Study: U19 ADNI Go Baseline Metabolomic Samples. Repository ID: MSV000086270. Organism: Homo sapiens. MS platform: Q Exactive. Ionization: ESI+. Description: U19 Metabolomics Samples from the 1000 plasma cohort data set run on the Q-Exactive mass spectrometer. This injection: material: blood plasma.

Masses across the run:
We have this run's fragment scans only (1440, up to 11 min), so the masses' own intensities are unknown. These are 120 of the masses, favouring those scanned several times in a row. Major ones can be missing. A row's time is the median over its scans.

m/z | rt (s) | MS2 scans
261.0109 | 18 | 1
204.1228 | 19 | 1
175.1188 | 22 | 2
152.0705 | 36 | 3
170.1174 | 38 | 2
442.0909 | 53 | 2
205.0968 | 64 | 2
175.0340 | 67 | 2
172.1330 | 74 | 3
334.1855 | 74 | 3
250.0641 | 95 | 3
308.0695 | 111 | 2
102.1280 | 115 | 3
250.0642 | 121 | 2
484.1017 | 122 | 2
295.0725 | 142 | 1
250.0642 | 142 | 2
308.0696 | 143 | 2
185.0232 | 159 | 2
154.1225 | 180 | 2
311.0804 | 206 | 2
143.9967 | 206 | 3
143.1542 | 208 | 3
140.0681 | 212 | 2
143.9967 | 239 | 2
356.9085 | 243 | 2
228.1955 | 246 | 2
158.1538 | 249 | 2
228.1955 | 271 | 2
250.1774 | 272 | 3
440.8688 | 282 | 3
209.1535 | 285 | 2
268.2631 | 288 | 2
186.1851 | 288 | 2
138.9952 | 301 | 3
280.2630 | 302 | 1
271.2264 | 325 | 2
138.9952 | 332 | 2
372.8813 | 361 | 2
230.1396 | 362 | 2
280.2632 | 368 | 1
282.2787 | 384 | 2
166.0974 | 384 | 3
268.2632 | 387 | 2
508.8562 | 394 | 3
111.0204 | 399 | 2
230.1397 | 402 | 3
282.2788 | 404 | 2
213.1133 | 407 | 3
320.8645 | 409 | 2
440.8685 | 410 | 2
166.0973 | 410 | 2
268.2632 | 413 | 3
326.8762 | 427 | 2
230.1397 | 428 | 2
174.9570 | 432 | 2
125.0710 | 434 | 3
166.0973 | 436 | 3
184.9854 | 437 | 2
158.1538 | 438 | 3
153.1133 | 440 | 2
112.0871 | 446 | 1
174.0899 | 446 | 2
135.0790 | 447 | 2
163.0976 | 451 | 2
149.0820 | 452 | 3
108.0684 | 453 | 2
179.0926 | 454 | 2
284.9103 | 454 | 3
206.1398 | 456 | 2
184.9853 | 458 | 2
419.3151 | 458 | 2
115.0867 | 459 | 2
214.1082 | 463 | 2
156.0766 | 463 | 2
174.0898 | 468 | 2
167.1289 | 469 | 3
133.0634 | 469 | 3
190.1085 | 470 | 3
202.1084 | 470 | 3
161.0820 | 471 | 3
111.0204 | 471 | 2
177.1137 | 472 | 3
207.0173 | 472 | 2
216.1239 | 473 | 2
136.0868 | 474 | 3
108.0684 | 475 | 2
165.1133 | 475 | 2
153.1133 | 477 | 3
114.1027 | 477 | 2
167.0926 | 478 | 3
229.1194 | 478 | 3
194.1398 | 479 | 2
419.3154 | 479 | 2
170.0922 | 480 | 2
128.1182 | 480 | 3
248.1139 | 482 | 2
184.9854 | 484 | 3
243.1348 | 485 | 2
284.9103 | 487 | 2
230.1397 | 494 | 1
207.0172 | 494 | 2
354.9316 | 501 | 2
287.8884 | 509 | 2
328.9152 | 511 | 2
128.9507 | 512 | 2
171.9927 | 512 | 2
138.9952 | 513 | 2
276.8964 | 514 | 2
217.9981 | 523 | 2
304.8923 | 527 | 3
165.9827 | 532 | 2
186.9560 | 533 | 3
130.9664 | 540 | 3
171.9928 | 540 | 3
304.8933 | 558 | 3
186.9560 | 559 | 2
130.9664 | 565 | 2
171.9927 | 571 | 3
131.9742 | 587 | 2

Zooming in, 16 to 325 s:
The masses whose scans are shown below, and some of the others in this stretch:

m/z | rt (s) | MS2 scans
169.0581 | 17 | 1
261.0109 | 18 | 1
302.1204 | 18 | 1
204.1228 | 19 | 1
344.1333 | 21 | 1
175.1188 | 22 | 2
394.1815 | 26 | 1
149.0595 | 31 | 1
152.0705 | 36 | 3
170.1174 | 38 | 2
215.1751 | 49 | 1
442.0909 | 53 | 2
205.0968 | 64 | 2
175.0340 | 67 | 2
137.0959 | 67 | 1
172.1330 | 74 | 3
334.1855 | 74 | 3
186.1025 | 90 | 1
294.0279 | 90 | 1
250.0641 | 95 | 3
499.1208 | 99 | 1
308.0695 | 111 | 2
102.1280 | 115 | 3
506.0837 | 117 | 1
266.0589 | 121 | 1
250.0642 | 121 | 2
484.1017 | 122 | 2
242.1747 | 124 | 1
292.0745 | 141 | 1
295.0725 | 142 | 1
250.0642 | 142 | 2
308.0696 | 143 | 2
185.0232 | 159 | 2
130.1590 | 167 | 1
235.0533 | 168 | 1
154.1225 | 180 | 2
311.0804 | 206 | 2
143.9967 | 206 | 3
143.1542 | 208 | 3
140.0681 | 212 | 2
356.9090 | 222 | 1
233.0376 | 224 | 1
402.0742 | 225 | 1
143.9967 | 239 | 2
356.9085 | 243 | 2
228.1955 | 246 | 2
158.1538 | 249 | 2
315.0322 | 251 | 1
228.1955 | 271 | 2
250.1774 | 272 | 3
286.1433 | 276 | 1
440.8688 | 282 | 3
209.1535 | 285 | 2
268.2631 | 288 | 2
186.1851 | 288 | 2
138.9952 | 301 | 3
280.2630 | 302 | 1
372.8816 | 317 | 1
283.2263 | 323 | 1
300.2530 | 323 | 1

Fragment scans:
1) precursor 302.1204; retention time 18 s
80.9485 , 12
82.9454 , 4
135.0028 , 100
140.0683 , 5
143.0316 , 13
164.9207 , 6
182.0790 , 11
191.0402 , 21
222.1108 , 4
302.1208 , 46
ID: Composition C11H21NNaO7+; not identified further. This ion alone may not settle the call. Some main peaks are unassigned, so the spectrum may be mixed.

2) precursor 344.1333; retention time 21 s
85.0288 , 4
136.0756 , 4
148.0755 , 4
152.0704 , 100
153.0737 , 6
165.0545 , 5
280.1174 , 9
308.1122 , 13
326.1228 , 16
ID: Tentative composition C15H22NO8+. Confidence 0.68.
Peaks: 85.0288 C4H5O2+; 136.0756 C8H10NO+; 148.0755 C9H10NO+ (loss of C6H12O7); 152.0704 C8H10NO2+ (loss of C7H12O6); 165.0545 C9H9O3+ (loss of C6H13NO5); 280.1174 C14H18NO5+ (loss of CH2O2 + H2O); 308.1122 C15H18NO6+ (loss of 2 H2O); 326.1228 C15H20NO7+ (loss of H2O)

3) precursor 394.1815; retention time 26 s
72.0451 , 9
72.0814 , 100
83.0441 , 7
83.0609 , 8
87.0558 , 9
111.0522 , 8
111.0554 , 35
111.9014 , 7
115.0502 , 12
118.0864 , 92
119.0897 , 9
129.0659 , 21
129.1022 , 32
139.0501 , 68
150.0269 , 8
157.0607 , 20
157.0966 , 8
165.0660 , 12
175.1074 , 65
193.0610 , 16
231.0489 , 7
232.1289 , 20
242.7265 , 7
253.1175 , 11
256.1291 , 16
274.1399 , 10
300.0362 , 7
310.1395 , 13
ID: Likely formula C15H27N3O9 ([M+H]+, ion C15H28N3O9+). Confidence 0.95.
Peaks: 72.0451 C3H6NO+; 72.0814 C4H10N+; 83.0609 C4H7N2+; 87.0558 C3H7N2O+; 111.0554 C5H7N2O+; 115.0502 C4H7N2O2+; 118.0864 C5H12NO2+; 129.0659 C5H9N2O2+; 129.1022 C6H13N2O+; 139.0501 C6H7N2O2+; 157.0607 C6H9N2O3+; 157.0966 C7H13N2O2+; 165.0660 C8H9N2O2+; 175.1074 C7H15N2O3+; 193.0610 C9H9N2O3+; 232.1289 C9H18N3O4+ (loss of C6H10O5); 253.1175 C12H17N2O4+; 256.1291 C11H18N3O4+ (loss of C4H10O5); 274.1399 C11H20N3O5+ (loss of C4H8O4); 310.1395 C14H20N3O5+

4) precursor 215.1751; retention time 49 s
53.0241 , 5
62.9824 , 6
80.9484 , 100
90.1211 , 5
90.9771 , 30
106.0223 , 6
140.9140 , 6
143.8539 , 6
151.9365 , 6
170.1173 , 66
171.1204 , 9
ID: Tentative composition C11H23N2O2+. Some main peaks are unassigned, so the spectrum may be mixed.

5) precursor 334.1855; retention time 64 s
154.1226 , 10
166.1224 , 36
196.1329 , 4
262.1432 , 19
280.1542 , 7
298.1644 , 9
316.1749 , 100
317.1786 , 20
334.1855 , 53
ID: Likely formula C15H27NO7 ([M+H]+, ion C15H28NO7+). Confidence 0.92.
Peaks: 154.1226 C9H16NO+ (loss of C6H12O6); 166.1224 C10H16NO+ (loss of C5H12O6); 196.1329 C11H18NO2+ (loss of C4H10O5); 262.1432 C15H20NO3+; 280.1542 C15H22NO4+ (loss of 3 H2O); 298.1644 C15H24NO5+ (loss of 2 H2O); 316.1749 C15H26NO6+ (loss of H2O); 334.1855 precursor

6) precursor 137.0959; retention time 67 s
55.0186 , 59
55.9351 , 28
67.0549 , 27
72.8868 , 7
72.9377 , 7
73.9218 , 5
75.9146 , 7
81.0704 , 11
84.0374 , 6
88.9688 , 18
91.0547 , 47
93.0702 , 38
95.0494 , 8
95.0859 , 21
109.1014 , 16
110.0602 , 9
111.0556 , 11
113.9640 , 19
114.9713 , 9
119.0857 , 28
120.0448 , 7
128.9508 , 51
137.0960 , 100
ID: Composition C9H13O+; not identified further. May be an in-source fragment. Confidence 1.00.
Peaks: 55.0186 C3H3O+ (loss of C6H10); 67.0549 C5H7+ (loss of C4H6O); 81.0704 C6H9+ (loss of C3H4O); 91.0547 C7H7+ (loss of C2H6O); 93.0702 C7H9+ (loss of C2H4O); 95.0494 C6H7O+ (loss of C3H6); 95.0859 C7H11+ (loss of C2H2O); 109.1014 C8H13+ (loss of CO); 119.0857 C9H11+ (loss of H2O); 137.0960 precursor

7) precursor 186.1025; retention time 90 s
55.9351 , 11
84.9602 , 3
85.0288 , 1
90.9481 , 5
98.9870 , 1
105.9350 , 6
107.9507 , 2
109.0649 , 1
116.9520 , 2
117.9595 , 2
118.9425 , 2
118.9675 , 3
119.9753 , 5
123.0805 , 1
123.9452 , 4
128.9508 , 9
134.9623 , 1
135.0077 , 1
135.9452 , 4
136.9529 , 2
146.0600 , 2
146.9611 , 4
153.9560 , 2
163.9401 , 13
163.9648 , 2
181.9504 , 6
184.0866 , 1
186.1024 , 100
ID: Low-mass fragments fit 123.0805 C8H11O+, 109.0649 C7H9O+.

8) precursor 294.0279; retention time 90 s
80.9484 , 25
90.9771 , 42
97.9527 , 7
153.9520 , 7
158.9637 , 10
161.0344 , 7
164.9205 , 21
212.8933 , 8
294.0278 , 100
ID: Reads as inorganic or metal-containing ion. Confidence 0.65.

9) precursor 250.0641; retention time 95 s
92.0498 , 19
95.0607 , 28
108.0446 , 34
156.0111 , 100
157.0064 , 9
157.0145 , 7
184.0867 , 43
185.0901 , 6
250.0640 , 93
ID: Neutral formula C11H11N3O2S ([M+H]+); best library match Sulfapyridine, SMILES Nc1ccc(S(=O)(=O)Nc2ccccn2)cc1.
Peaks: 92.0498 C6H6N+ from *c1ccc(N)cc1; 95.0607 C5H7N2+ from *Nc1ccccn1; 108.0446 C6H6NO+ (loss of C5H6N2OS); 156.0111 C6H6NO2S+ from *S(=O)(=O)c1ccc(N)cc1; 157.0064 C5H5N2O2S+ from *S(=O)(=O)Nc1ccccn1; 184.0867 C11H10N3+ (loss of H2O2S); 250.0640 precursor

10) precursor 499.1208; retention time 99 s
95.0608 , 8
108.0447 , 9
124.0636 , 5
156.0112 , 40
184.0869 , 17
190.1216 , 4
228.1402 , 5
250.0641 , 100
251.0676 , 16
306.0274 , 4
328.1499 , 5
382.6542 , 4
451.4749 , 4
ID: Comes out with scan 9, and together they fit one molecule, C11H11N3O2S, as [M+H]+ there and [2M+H]+ here. The ion is then C22H23N6O4S2+.
Peaks: 95.0608 C5H7N2+; 108.0447 C6H6NO+; 156.0112 C6H6NO2S+; 250.0641 C11H12N3O2S+

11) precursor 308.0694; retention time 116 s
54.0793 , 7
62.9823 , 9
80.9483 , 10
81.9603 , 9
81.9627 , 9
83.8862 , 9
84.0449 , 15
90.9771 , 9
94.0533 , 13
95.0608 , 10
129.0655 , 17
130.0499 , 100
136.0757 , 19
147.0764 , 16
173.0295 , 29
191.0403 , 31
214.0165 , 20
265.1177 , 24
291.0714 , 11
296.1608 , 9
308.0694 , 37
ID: Likely formula C13H13N3O4S ([M+H]+, ion C13H14N3O4S+). A better scan would help confirm this. Confidence 0.92.
Peaks: 84.0449 C4H6NO+; 94.0533 C5H6N2+•; 95.0608 C5H7N2+; 129.0655 C5H9N2O2+ (loss of C8H5NO2S); 130.0499 C5H8NO3+ (loss of C8H6N2OS); 136.0757 C8H10NO+ (loss of C5H4N2O3S); 173.0295 C10H7NS+•; 191.0403 C10H9NOS+•; 214.0165 C8H8NO4S+ (loss of C5H6N2); 308.0694 precursor
Ranked candidates for C13H13N3O4S [M+H]+: O=C(CO)Nc1ccc(S(=O)(=O)Nc2ccccn2)cc1 (in silico) 20%; other 80%

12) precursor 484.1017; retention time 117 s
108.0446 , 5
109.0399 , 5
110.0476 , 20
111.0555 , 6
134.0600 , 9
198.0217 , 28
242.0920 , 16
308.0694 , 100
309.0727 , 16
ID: Likely formula C19H21N3O10S ([M+H]+, ion C19H22N3O10S+). Confidence 0.98.
Peaks: 108.0446 C6H6NO+; 109.0399 C5H5N2O+; 110.0476 C5H6N2O+•; 111.0555 C5H7N2O+; 134.0600 C8H8NO+; 198.0217 C8H8NO3S+; 242.0920 C13H12N3O2+; 308.0694 C13H14N3O4S+ (loss of C6H8O6)

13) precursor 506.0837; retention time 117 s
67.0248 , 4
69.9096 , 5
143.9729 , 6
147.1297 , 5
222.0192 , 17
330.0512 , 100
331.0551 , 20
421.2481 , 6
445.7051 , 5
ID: Appears at about the same time as scan 12, and the two masses fit one molecule, C19H21N3O10S, as [M+H]+ there and [M+Na]+ here. So this ion is probably C19H21N3NaO10S+.
Peaks: 143.9729 C2H3NNaO3S+

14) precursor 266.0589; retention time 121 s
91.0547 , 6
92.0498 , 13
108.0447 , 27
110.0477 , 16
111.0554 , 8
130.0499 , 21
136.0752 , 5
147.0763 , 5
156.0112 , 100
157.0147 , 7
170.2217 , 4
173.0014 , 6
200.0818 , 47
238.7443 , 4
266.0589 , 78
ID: Likely formula C11H11N3O3S ([M+H]+, ion C11H12N3O3S+). Confidence 0.97.
Peaks: 91.0547 C7H7+ (loss of C4H5N3O3S); 92.0498 C6H6N+ (loss of C5H6N2O3S); 108.0447 C6H6NO+ (loss of C5H6N2O2S); 110.0477 C5H6N2O+•; 111.0554 C5H7N2O+ (loss of C6H5NO2S); 130.0499 C5H8NO3+ (loss of C6H4N2S); 136.0752 C8H10NO+ (loss of C3H2N2O2S); 156.0112 C6H6NO2S+ (loss of C5H6N2O); 173.0014 C5H5N2O3S+ (loss of C6H7N); 200.0818 C11H10N3O+ (loss of H2O2S); 266.0589 precursor
Ranked candidates for C11H11N3O3S [M+H]+: 5-Hydroxysulfapyridine, Nc1ccc(S(=O)(=O)Nc2ccc(O)cn2)cc1 18%; Nc1ccc(S(=O)(=O)Nc2ncccc2O)cc1 (in silico) 3%; other 79%

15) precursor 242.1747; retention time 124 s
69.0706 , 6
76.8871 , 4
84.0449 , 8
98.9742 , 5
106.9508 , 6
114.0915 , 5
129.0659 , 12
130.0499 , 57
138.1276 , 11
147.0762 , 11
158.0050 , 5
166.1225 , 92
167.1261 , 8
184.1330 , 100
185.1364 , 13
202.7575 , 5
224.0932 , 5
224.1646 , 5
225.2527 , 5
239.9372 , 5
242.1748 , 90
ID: Likely formula C13H23NO3 ([M+H]+, ion C13H24NO3+). Confidence 0.91.
Peaks: 69.0706 C5H9+ (loss of C8H15NO3); 84.0449 C4H6NO+ (loss of C9H18O2); 114.0915 C6H12NO+ (loss of C7H12O2); 130.0499 C5H8NO3+ (loss of C8H16); 138.1276 C9H16N+ (loss of C4H8O3); 166.1225 C10H16NO+ (loss of C3H8O2); 184.1330 C10H18NO2+ (loss of C3H6O); 224.1646 C13H22NO2+ (loss of H2O); 242.1748 precursor

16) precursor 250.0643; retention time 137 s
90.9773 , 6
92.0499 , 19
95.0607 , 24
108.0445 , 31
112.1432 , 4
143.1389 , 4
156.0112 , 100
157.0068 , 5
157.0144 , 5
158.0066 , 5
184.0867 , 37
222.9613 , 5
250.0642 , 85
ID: Putatively Sulfapyridine (C11H11N3O2S, [M+H]+): Nc1ccc(S(=O)(=O)Nc2ccccn2)cc1.
Peaks: 92.0499 C6H6N+ from *c1ccc(N)cc1; 95.0607 C5H7N2+ from *Nc1ccccn1; 108.0445 C6H6NO+ (loss of C5H6N2OS); 156.0112 C6H6NO2S+ from *S(=O)(=O)c1ccc(N)cc1; 157.0068 C5H5N2O2S+ from *S(=O)(=O)Nc1ccccn1; 184.0867 C11H10N3+ (loss of H2O2S); 250.0642 precursor

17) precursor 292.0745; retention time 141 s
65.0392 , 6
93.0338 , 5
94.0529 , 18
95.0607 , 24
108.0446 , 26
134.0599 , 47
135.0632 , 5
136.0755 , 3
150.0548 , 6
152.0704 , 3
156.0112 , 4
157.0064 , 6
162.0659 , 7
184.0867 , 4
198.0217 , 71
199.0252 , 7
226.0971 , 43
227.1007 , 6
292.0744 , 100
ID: Composition C13H14N3O3S+; not identified further. Confidence 1.00.
Peaks: 65.0392 C5H5+; 93.0338 C6H5O+ (loss of C7H9N3O2S); 94.0529 C5H6N2+•; 95.0607 C5H7N2+ (loss of C8H7NO3S); 108.0446 C6H6NO+ (loss of C7H8N2O2S); 134.0599 C8H8NO+ (loss of C5H6N2O2S); 136.0755 C8H10NO+ (loss of C5H4N2O2S); 150.0548 C8H8NO2+ (loss of C5H6N2OS); 152.0704 C8H10NO2+ (loss of C5H4N2OS); 156.0112 C6H6NO2S+ (loss of C7H8N2O); 157.0064 C5H5N2O2S+ (loss of C8H9NO); 162.0659 C8H8N3O+ (loss of C5H6O2S); 184.0867 C11H10N3+ (loss of C2H4O3S); 198.0217 C8H8NO3S+ (loss of C5H6N2); 226.0971 C13H12N3O+ (loss of H2O2S); 292.0744 precursor

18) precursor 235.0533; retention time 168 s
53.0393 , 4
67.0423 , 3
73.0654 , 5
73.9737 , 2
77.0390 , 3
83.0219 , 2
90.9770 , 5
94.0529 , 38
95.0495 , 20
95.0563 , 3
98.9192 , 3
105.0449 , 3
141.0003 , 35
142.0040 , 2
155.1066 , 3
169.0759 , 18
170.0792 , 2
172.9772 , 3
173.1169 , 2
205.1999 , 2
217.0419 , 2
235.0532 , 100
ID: [M+H]+ of C11H10N2O2S, probably N-pyridin-2-ylbenzenesulfonamide, O=S(=O)(Nc1ccccn1)c1ccccc1. Confidence 0.73.
Peaks: 53.0393 C4H5+ (loss of C7H6N2O2S); 77.0390 C6H5+ phenyl; 94.0529 C5H6N2+•; 95.0495 C6H7O+ (loss of C5H4N2OS); 105.0449 C6H5N2+ (loss of C5H6O2S); 141.0003 C6H5O2S+ from *S(=O)(=O)c1ccccc1; 169.0759 C11H9N2+ (loss of H2O2S); 235.0532 precursor
Ranked candidates for C11H10N2O2S [M+H]+: N-pyridin-2-ylbenzenesulfonamide, O=S(=O)(Nc1ccccn1)c1ccccc1 73%; 1-(benzenesulfonyl)-3-methylidenepyrrol-2-imine, C=C1C=CN(S(=O)(=O)c2ccccc2)C1=N 4%; other 23%

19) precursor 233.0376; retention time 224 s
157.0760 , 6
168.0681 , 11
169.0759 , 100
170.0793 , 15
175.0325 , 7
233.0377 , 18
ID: Likely formula C11H8N2O2S ([M+H]+, ion C11H9N2O2S+). Confidence 0.88.
Peaks: 157.0760 C10H9N2+ (loss of CO2S); 168.0681 C11H8N2+•; 169.0759 C11H9N2+ (loss of O2S); 175.0325 C9H7N2S+ (loss of C2H2O2); 233.0377 precursor
Ranked candidates for C11H8N2O2S [M+H]+: 10H-pyrido[3,2-b][1,4]benzothiazine 5,5-dioxide, O=S1(=O)c2ccccc2Nc2ncccc21 17%; O=S1(=O)c2ccccc2N=C2C=CC=CN21 (in silico) 7%; pyrido[2,1-c][1,2,4]benzothiadiazine 5,5-dioxide, O=S1(=O)N=C2C=CC=CN2c2ccccc21 3%; other 73%

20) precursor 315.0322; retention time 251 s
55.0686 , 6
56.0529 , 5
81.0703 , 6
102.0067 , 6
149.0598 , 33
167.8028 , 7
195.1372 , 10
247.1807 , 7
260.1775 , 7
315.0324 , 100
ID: Formula candidates: C16H11O5S+ 0.09. Low-mass fragments fit 81.0703 C6H9+.

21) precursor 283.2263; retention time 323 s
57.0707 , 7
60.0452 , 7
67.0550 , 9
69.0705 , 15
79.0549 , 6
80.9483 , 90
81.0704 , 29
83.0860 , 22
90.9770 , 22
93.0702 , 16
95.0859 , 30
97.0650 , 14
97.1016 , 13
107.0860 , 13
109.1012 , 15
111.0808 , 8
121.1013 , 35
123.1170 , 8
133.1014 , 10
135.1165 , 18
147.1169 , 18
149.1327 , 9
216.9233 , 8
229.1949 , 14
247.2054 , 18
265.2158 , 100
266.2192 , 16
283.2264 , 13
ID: Composition C17H31O3+; not identified further. Confidence 0.99.
Peaks: 57.0707 C4H9+; 67.0550 C5H7+; 69.0705 C5H9+; 79.0549 C6H7+; 81.0704 C6H9+; 83.0860 C6H11+; 93.0702 C7H9+ (loss of C10H22O3); 95.0859 C7H11+ (loss of C10H20O3); 97.0650 C6H9O+ (loss of C11H22O2); 97.1016 C7H13+ (loss of C10H18O3); 107.0860 C8H11+ (loss of C9H20O3); 109.1012 C8H13+ (loss of C9H18O3); 111.0808 C7H11O+ (loss of C10H20O2); 121.1013 C9H13+ (loss of C8H18O3); 123.1170 C9H15+ (loss of C8H16O3); 133.1014 C10H13+; 135.1165 C10H15+ (loss of C7H16O3); 147.1169 C11H15+; 149.1327 C11H17+ (loss of C6H14O3); 229.1949 C17H25+ (loss of 3 H2O); 247.2054 C17H27O+ (loss of 2 H2O); 265.2158 C17H29O2+ (loss of H2O); 283.2264 precursor

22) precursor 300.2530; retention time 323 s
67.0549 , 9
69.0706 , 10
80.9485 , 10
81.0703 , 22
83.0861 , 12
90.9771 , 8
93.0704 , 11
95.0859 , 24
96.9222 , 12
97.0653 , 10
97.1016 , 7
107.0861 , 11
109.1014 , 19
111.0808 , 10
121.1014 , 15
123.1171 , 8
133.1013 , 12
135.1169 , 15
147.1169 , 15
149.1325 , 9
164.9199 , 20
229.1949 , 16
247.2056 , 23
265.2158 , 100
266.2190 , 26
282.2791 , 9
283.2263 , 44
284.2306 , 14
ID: Likely formula C17H30O3 ([M+NH4]+, ion C17H34NO3+). Confidence 0.95.
Peaks: 67.0549 C5H7+; 69.0706 C5H9+; 81.0703 C6H9+; 83.0861 C6H11+; 93.0704 C7H9+; 95.0859 C7H11+; 97.0653 C6H9O+; 97.1016 C7H13+; 107.0861 C8H11+; 109.1014 C8H13+ (loss of C9H21NO3); 111.0808 C7H11O+ (loss of C10H23NO2); 121.1014 C9H13+; 123.1171 C9H15+ (loss of C8H19NO3); 133.1013 C10H13+; 135.1169 C10H15+; 147.1169 C11H15+; 149.1325 C11H17+; 229.1949 C17H25+; 247.2056 C17H27O+ (loss of 2 H2O + NH3); 265.2158 C17H29O2+ (loss of H2O + NH3); 283.2263 C17H31O3+ (loss of NH3)

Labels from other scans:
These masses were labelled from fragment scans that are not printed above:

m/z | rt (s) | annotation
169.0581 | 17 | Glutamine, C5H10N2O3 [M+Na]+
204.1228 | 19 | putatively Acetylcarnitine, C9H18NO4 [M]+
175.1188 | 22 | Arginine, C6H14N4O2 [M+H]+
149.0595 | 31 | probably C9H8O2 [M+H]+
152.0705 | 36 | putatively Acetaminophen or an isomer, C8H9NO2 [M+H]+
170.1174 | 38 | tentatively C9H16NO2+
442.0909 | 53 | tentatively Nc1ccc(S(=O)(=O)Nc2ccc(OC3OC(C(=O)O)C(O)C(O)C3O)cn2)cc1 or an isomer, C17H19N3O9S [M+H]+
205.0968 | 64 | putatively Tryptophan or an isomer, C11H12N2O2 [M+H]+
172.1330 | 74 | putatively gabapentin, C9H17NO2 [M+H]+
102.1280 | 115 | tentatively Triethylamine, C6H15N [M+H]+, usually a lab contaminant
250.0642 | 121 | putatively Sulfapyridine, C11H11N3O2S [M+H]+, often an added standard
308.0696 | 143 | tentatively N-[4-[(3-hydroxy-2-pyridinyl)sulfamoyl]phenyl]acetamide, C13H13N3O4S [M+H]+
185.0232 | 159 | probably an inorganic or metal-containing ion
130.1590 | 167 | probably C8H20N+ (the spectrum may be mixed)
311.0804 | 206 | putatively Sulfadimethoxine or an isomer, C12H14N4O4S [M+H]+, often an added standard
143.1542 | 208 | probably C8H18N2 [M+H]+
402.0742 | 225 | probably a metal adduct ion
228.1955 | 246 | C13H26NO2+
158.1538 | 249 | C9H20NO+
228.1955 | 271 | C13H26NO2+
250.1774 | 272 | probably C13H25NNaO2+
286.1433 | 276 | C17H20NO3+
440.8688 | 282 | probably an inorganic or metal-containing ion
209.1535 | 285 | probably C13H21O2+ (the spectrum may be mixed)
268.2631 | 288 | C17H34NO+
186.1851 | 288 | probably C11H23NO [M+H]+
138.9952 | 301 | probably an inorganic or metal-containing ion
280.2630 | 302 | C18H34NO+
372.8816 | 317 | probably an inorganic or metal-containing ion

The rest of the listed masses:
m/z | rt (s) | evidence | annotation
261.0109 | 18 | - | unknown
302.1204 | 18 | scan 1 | probably C11H21NNaO7+ (the spectrum may be mixed)
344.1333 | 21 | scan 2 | tentatively C15H22NO8+
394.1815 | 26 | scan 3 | probably C15H27N3O9 [M+H]+
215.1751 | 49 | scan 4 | tentatively C11H23N2O2+ (the spectrum may be mixed)
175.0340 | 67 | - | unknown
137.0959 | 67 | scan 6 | C9H13O+
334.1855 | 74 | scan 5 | probably C15H27NO7 [M+H]+
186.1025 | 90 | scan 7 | unknown
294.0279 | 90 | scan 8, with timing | probably [M+2Na-H]+ of the molecule that gives 250.0641 (putatively Sulfapyridine), often an added standard
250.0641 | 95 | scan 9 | putatively Sulfapyridine, C11H11N3O2S [M+H]+, often an added standard
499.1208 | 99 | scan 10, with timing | probably [2M+H]+ of the molecule that gives 250.0641 (putatively Sulfapyridine), often an added standard
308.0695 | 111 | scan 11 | probably C13H13N3O4S [M+H]+
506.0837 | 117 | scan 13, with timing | probably [M+Na]+ of the molecule that gives 484.1017 (C19H21N3O10S)
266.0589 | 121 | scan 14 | probably C11H11N3O3S [M+H]+
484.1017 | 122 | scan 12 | probably C19H21N3O10S [M+H]+
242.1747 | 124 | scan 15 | probably C13H23NO3 [M+H]+
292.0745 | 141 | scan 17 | C13H14N3O3S+
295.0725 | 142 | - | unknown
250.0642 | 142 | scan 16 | putatively Sulfapyridine, C11H11N3O2S [M+H]+, often an added standard
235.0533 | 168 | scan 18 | likely N-pyridin-2-ylbenzenesulfonamide, C11H10N2O2S [M+H]+
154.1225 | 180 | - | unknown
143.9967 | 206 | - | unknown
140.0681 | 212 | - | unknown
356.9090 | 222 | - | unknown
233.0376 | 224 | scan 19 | probably C11H8N2O2S [M+H]+
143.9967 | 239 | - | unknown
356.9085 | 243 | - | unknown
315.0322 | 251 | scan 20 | unknown
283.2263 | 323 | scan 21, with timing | probably [M+H]+ of the molecule that gives 300.2530 (C17H30O3)
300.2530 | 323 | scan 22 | probably C17H30O3 [M+NH4]+

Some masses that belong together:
- At 95 s, 3 masses probably come from one molecule, putatively Sulfapyridine (C11H11N3O2S), often an added standard: 250.0641 [M+H]+, 294.0279 [M+2Na-H]+ and 499.1208 [2M+H]+.
- At 122 s, 2 masses probably come from one molecule, C19H21N3O10S: 484.1017 [M+H]+ and 506.0837 [M+Na]+.
- At 323 s, 2 masses probably come from one molecule, C17H30O3: 300.2530 [M+NH4]+ and 283.2263 [M+H]+.